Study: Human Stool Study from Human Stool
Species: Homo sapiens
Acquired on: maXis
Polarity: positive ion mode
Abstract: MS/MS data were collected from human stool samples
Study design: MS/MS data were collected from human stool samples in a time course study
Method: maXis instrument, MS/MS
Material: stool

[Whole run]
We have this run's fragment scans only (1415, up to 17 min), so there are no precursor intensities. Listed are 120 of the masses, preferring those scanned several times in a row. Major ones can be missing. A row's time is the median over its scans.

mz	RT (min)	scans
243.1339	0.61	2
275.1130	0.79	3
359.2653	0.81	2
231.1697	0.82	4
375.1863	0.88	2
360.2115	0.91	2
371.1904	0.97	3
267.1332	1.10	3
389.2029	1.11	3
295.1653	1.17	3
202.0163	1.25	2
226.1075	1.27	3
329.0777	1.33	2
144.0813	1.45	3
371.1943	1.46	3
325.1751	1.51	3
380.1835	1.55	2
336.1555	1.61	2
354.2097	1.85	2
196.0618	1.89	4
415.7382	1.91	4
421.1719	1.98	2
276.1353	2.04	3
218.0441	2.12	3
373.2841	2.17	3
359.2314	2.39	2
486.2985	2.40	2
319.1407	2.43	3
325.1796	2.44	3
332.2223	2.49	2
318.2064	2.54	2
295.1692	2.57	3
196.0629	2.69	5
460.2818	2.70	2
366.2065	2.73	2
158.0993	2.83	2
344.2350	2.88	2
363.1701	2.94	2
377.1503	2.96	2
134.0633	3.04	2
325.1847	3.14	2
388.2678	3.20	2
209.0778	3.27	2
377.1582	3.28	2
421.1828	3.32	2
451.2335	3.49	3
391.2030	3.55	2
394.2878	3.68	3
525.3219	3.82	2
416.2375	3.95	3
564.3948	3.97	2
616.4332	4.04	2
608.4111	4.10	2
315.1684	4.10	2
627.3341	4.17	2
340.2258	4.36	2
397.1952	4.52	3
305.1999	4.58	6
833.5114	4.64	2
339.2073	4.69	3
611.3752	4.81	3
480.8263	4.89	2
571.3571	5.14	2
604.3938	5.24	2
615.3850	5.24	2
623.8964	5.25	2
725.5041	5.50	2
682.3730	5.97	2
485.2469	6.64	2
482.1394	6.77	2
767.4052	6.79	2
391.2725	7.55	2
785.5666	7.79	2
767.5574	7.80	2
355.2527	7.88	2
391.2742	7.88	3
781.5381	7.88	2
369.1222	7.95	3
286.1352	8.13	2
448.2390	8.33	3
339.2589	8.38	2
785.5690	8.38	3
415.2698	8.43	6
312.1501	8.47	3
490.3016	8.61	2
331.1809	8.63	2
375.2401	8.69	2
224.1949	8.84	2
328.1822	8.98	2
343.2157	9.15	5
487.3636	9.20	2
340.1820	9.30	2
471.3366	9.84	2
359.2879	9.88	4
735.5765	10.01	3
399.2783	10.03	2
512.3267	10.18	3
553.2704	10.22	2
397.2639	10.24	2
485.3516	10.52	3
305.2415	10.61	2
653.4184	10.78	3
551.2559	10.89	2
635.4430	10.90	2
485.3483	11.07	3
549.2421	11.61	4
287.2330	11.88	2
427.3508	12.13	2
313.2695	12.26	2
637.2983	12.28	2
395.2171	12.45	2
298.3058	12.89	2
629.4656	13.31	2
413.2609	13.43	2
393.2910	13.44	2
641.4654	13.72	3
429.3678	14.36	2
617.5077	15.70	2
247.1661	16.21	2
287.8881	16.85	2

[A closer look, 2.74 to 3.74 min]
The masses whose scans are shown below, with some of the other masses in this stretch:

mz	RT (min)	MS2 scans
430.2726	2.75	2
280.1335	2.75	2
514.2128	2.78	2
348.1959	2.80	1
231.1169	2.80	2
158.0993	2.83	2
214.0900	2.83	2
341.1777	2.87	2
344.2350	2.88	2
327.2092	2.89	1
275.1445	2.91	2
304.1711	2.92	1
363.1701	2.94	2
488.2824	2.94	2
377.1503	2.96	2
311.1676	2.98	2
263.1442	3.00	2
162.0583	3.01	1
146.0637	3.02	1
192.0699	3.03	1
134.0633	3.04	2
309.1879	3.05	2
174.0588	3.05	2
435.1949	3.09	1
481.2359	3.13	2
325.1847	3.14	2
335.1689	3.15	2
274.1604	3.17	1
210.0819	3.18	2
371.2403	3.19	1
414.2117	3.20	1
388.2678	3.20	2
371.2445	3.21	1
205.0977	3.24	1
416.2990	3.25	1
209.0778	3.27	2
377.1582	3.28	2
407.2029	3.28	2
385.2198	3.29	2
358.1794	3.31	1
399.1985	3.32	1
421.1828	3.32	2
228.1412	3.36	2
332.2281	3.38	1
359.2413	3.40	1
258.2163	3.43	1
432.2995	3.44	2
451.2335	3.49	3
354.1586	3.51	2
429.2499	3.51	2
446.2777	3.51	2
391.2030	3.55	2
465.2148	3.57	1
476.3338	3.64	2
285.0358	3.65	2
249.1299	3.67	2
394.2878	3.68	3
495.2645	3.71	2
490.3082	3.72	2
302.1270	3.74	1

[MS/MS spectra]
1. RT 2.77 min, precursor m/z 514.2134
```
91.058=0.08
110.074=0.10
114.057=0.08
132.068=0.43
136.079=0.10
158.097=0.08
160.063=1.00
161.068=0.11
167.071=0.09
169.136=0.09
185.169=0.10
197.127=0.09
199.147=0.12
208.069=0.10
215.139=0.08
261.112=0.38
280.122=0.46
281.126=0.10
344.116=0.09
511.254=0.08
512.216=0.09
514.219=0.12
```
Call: Tentative formulas, best first: C28H31F3N3OS+ 0.51. If right, neutral C28H30F3N3OS, [M+H]+. Assuming C28H31F3N3OS+: fragments: 215.139 C8H18F3N2O+, 197.127 C8H16F3N2+, 185.169 C12H22F+, 167.071 C7H13F2S+, 136.079 C5H14NOS+, 91.058 C4H11S+.

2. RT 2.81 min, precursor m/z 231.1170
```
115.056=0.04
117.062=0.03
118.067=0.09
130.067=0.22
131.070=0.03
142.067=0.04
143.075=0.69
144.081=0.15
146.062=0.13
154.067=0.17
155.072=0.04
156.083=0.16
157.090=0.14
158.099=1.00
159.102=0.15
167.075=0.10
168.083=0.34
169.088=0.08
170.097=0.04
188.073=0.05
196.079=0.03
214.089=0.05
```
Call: Tentative formulas, best first: C10H19N2O2S+ 0.82. If right, neutral C10H18N2O2S, [M+H]+. Assuming C10H19N2O2S+: assigned ions: 214.089 C10H16NO2S+, 188.073 C8H14NO2S+, 168.083 C9H14NS+, 158.099 C8H16NS+, 156.083 C8H14NS+, 154.067 C8H12NS+, 146.062 C6H12NOS+, 142.067 C7H12NS+, 130.067 C6H12NS+.

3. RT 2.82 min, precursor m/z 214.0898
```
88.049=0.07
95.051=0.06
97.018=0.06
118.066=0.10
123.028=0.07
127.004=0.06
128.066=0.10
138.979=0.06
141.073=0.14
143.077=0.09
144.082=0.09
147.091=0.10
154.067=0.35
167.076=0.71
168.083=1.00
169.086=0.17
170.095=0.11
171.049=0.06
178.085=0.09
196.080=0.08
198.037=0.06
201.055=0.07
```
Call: Ion formula probably C10H16NO2S+.
Peak formulas, by exact mass: 95.051 C6H7O+ | 118.066 C8H8N+ | 123.028 C7H7S+ loss of C3H9NO2 | 141.073 C8H13S+ loss of C2H3NO2 | 144.082 C10H10N+ | 154.067 C8H12NS+ loss of C2H4O2 | 168.083 C9H14NS+ loss of CH2O2 | 171.049 C8H11O2S+ loss of C2H5N | 178.085 C10H12NO2+ | 196.080 C10H14NOS+ loss of H2O

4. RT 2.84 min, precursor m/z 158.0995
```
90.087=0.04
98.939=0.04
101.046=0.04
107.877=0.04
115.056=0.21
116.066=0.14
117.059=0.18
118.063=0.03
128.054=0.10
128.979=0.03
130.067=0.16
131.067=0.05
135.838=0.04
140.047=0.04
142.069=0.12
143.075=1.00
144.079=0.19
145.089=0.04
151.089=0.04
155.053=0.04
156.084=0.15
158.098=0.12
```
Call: Ion C8H16NS+, likely [M+H]+ of C8H15NS; structure open.
Peak formulas, by exact mass: 115.056 C6H11S+ loss of C2H5N | 128.054 C6H10NS+ loss of C2H6 | 130.067 C6H12NS+ loss of C2H4 | 142.069 C7H12NS+ loss of CH4

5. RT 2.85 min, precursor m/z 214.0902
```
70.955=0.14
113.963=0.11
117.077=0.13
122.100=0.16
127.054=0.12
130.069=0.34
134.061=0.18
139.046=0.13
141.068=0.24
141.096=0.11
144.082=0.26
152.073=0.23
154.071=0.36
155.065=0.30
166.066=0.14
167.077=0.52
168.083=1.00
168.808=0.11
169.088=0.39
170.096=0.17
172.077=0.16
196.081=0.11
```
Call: Losses from the precursor: H2O to 196.081, C2H4O2 to 154.071.

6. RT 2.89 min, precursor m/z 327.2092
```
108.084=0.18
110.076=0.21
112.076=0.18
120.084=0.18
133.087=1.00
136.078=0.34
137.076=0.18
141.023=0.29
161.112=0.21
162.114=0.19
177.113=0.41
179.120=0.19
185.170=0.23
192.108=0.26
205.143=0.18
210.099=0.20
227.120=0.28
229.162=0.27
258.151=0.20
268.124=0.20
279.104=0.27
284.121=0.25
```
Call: Tentative formulas, best first: C17H31N2O2S+ 0.13.

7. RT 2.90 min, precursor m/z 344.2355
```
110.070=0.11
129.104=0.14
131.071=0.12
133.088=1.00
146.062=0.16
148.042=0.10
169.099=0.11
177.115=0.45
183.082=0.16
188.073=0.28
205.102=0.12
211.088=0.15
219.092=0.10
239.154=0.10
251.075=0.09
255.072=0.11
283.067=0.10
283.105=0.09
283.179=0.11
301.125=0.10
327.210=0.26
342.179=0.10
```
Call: Losses from the precursor: NH3 to 327.210. Tentative formulas, best first: C17H34N3O2S+ 0.58. If right, neutral C17H33N3O2S, [M+H]+. Assuming C17H34N3O2S+: assigned ions: 327.210 C17H31N2O2S+, 205.102 C8H17N2O2S+, 188.073 C8H14NO2S+, 169.099 C8H13N2O2+, 148.042 C5H10NO2S+, 146.062 C6H12NOS+, 110.070 C5H8N3+.

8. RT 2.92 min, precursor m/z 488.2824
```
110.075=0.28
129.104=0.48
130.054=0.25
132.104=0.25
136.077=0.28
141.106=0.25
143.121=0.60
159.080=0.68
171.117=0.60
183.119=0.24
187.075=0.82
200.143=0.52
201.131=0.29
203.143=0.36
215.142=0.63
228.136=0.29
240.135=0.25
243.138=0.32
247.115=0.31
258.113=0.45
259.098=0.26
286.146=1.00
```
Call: Small ions: 132.104 C6H14NO2+, 129.104 C6H13N2O+.

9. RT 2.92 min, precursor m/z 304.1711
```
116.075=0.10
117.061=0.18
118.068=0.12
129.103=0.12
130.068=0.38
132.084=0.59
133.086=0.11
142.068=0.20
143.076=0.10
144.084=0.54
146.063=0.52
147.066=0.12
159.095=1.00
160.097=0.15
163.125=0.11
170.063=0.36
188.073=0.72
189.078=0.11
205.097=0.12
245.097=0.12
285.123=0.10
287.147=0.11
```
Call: Losses from the precursor: NH3 to 287.147, C3H9N to 245.097. Tentative formulas, best first: C13H26N3O3S+ 0.45.

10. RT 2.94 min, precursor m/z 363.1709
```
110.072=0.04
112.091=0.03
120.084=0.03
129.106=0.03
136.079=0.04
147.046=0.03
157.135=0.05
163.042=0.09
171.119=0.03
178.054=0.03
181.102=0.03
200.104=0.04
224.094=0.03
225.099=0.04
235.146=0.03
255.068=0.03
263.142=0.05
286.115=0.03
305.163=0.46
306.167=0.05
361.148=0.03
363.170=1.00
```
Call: Ion formula probably C22H23N2O3+.
Peak formulas, by exact mass: 171.119 C13H15+ | 181.102 C14H13+ | 263.142 C19H19O+ | 305.163 C20H21N2O+ loss of C2H2O2 | 363.170 precursor

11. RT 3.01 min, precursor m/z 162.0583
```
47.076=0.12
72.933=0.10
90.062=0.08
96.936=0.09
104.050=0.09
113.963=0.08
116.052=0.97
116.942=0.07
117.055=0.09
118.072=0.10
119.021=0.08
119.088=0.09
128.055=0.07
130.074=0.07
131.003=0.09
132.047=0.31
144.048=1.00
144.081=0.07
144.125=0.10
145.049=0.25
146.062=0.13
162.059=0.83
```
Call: Ion C6H12NO2S+, likely [M+H]+ of C6H11NO2S; structure open.
Peak formulas, by exact mass: 116.052 C5H10NS+ loss of CH2O2 | 132.047 C5H10NOS+ loss of CH2O | 144.048 C6H10NOS+ loss of H2O | 162.059 precursor

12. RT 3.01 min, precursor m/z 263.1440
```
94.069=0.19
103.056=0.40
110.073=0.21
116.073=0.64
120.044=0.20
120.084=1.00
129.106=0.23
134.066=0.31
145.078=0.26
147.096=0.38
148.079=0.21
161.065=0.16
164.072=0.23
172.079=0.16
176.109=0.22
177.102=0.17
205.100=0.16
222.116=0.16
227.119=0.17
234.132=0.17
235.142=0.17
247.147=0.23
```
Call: Losses from the precursor: C3H9NO2 to 172.079.

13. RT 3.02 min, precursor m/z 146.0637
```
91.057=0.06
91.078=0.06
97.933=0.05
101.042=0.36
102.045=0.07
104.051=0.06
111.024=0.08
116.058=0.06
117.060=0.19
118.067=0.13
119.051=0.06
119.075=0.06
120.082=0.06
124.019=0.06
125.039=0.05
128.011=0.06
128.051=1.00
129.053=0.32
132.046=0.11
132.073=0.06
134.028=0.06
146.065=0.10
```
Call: Ion formula C6H12NOS+; adduct and structure open. May be an in-source fragment.
Peak formulas, by exact mass: 91.057 C4H11S+ loss of C2HNO | 101.042 C5H9S+ loss of CH3NO | 104.051 C4H10NS+ loss of C2H2O | 128.051 C6H10NS+ loss of H2O | 132.046 C5H10NOS+ loss of CH2 | 146.065 precursor

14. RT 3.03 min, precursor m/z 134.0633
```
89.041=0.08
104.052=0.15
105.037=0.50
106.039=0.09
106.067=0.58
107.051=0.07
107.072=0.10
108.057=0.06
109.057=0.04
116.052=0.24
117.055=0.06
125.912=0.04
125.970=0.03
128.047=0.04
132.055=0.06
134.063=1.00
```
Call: Losses from the precursor: HCN to 107.051, CH2O to 104.052, CH3NO to 89.041. Tentative formulas, best first: C5H12NOS+ 0.78. If right, neutral C5H11NOS, [M+H]+. Assuming C5H12NOS+: assigned ions: 116.052 C5H10NS+, 107.051 C4H11OS+, 106.067 C4H12NS+, 105.037 C4H9OS+, 104.052 C4H10NS+, 89.041 C4H9S+.

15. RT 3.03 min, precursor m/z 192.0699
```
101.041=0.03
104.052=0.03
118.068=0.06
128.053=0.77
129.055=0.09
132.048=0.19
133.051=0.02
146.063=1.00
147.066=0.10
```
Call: Tentatively N-acetyl-dl-methionine, CSCCC(NC(C)=O)C(=O)O (C7H13NO3S, [M+H]+). Likely class: Carboxylic acids and derivatives.
Peak formulas, by exact mass: 118.068 C5H12NS+ loss of C2H2O3 | 128.053 C6H10NS+ loss of CH2O2 + H2O | 132.048 C5H10NOS+ loss of C2H4O2 | 146.063 C6H12NOS+ loss of CH2O2
Ranked candidates for C7H13NO3S [M+H]+: 52% N-acetyl-dl-methionine, CSCCC(NC(C)=O)C(=O)O | 5% CC(=O)CNC(CCS)C(=O)O | 43% not listed

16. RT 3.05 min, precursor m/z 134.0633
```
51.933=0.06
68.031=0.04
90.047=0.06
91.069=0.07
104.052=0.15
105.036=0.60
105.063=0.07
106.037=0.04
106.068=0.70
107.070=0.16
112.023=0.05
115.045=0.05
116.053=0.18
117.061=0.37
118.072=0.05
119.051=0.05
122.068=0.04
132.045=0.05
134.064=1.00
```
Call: Losses from the precursor: H2O to 116.053, CO to 106.068, CH2O to 104.052. Tentative formulas, best first: C5H12NOS+ 0.78. If right, neutral C5H11NOS, [M+H]+. Assuming C5H12NOS+: assigned ions: 116.053 C5H10NS+, 106.068 C4H12NS+, 105.036 C4H9OS+, 104.052 C4H10NS+.

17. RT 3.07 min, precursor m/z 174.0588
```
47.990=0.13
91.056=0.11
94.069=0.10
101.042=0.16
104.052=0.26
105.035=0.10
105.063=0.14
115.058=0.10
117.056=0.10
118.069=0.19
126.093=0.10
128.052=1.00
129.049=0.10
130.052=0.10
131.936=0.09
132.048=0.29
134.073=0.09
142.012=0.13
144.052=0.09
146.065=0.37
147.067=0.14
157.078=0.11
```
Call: Comes out with scan 15, and together they fit one molecule, C7H13NO3S, as [M+H]+ there and [M+H-H2O]+ here. That would make the ion C7H12NO2S+.
Peak formulas, by exact mass: 101.042 C5H9S+ loss of C2H3NO2 | 104.052 C4H10NS+ loss of C3H2O2 | 105.035 C7H5O+ | 115.058 C6H11S+ loss of CHNO2 | 118.069 C5H12NS+ loss of C2O2 | 126.093 C7H12NO+ loss of OS | 128.052 C6H10NS+ loss of CH2O2 | 132.048 C5H10NOS+ loss of C2H2O | 146.065 C6H12NOS+ loss of CO

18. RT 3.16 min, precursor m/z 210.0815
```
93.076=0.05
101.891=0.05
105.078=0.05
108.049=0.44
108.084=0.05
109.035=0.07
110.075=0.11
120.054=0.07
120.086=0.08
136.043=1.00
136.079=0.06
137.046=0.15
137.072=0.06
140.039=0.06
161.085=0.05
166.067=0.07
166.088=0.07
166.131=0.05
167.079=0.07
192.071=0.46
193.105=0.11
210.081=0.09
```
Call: Losses from the precursor: H2O to 192.071. Tentative formulas, best first: C7H16NO4S+ 0.29.

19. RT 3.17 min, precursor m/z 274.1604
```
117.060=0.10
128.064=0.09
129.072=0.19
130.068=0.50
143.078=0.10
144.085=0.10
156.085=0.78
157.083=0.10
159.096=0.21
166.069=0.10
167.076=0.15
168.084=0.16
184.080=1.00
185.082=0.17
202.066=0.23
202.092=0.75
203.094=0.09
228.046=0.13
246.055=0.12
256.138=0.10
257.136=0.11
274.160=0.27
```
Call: Losses from the precursor: NH3 to 257.136. Tentative formulas, best first: C12H24N3O2S+ 0.43.

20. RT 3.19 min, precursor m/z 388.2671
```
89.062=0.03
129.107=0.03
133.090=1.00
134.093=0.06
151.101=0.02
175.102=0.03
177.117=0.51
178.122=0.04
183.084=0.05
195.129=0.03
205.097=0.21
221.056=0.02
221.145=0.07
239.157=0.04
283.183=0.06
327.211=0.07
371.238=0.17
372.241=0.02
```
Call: Losses from the precursor: NH3 to 371.238. Tentative formulas, best first: C19H38N3O3S+ 0.14.

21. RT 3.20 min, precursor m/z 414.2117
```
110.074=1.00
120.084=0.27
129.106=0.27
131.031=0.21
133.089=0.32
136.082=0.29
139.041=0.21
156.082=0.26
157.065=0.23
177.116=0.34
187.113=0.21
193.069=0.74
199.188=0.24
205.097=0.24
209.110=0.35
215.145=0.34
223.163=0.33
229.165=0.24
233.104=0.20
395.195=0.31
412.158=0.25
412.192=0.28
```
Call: Unknown.

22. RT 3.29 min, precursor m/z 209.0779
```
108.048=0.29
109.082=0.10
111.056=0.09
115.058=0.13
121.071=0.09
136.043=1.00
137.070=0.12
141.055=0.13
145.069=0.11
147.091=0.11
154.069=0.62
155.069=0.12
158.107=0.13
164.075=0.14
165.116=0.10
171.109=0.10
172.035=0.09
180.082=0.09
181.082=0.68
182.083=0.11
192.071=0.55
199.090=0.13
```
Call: Losses from the precursor: CO to 181.082.

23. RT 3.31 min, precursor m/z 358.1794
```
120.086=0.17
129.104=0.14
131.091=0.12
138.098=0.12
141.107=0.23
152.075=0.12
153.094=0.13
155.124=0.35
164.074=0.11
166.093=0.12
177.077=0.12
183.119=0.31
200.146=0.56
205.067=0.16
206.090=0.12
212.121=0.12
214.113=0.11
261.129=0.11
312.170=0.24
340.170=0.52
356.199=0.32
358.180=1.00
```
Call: Losses from the precursor: H2O to 340.170, C6H10O4 to 212.121.

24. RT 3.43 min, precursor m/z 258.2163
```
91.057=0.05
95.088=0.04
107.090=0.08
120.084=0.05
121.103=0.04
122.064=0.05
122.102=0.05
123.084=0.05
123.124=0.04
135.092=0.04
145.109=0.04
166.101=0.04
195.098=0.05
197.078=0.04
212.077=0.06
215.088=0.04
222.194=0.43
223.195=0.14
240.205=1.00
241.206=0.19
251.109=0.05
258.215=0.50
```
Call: Losses from the precursor: H2O to 240.205, 2 H2O to 222.194.

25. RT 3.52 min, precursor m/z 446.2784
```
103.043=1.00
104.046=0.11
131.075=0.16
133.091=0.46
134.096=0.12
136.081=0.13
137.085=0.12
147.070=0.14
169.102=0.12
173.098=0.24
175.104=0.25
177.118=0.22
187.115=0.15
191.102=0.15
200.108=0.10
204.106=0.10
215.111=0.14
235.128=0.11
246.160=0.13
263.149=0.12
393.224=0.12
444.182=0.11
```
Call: Not annotated.

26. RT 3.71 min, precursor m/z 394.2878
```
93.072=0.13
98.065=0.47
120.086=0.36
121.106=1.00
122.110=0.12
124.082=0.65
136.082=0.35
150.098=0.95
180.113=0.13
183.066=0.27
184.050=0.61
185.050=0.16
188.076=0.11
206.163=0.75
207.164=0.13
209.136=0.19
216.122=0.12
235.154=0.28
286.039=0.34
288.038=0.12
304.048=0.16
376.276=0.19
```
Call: Losses from the precursor: H2O to 376.276. Small ions: 93.072 C7H9+.

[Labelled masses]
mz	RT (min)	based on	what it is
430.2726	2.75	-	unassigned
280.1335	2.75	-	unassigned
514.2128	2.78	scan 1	unassigned
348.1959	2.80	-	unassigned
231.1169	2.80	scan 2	unassigned
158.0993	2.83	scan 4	probably C8H15NS [M+H]+
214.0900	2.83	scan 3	tentatively C10H16NO2S+
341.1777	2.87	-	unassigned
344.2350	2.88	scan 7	unassigned
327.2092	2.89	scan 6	unassigned
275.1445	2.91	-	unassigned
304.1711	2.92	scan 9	unassigned
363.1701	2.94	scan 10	tentatively C22H23N2O3+
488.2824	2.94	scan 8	unassigned
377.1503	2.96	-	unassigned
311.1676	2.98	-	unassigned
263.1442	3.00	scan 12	unassigned
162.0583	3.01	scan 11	probably C6H11NO2S [M+H]+
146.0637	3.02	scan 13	probably C6H12NOS+
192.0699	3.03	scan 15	tentatively N-acetyl-dl-methionine, C7H13NO3S [M+H]+
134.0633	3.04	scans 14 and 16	unassigned
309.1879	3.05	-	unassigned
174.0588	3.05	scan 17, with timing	probably [M+H-H2O]+ of the molecule that gives 192.0699 (tentatively N-acetyl-dl-methionine)
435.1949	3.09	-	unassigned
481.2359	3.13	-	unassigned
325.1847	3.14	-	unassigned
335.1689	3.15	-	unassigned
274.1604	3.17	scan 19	unassigned
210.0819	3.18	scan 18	unassigned
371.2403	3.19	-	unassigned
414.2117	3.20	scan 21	unassigned
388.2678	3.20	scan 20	unassigned
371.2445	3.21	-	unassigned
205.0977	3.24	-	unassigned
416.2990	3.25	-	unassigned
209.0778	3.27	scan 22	unassigned
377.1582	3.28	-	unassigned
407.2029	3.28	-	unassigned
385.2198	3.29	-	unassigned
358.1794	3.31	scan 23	unassigned
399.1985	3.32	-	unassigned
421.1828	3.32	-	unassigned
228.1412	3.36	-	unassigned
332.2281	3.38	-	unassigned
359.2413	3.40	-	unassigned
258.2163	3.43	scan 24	unassigned
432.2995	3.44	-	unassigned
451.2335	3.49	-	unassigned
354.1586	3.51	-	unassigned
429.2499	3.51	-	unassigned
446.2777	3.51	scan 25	unassigned
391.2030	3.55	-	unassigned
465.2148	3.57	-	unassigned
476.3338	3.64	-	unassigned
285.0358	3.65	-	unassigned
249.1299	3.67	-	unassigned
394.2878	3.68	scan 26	unassigned
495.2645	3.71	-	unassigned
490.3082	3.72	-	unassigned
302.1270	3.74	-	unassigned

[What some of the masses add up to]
- At 3.03 min, 2 masses probably come from one molecule, tentatively N-acetyl-dl-methionine (C7H13NO3S): 192.0699 [M+H]+ and 174.0588 [M+H-H2O]+.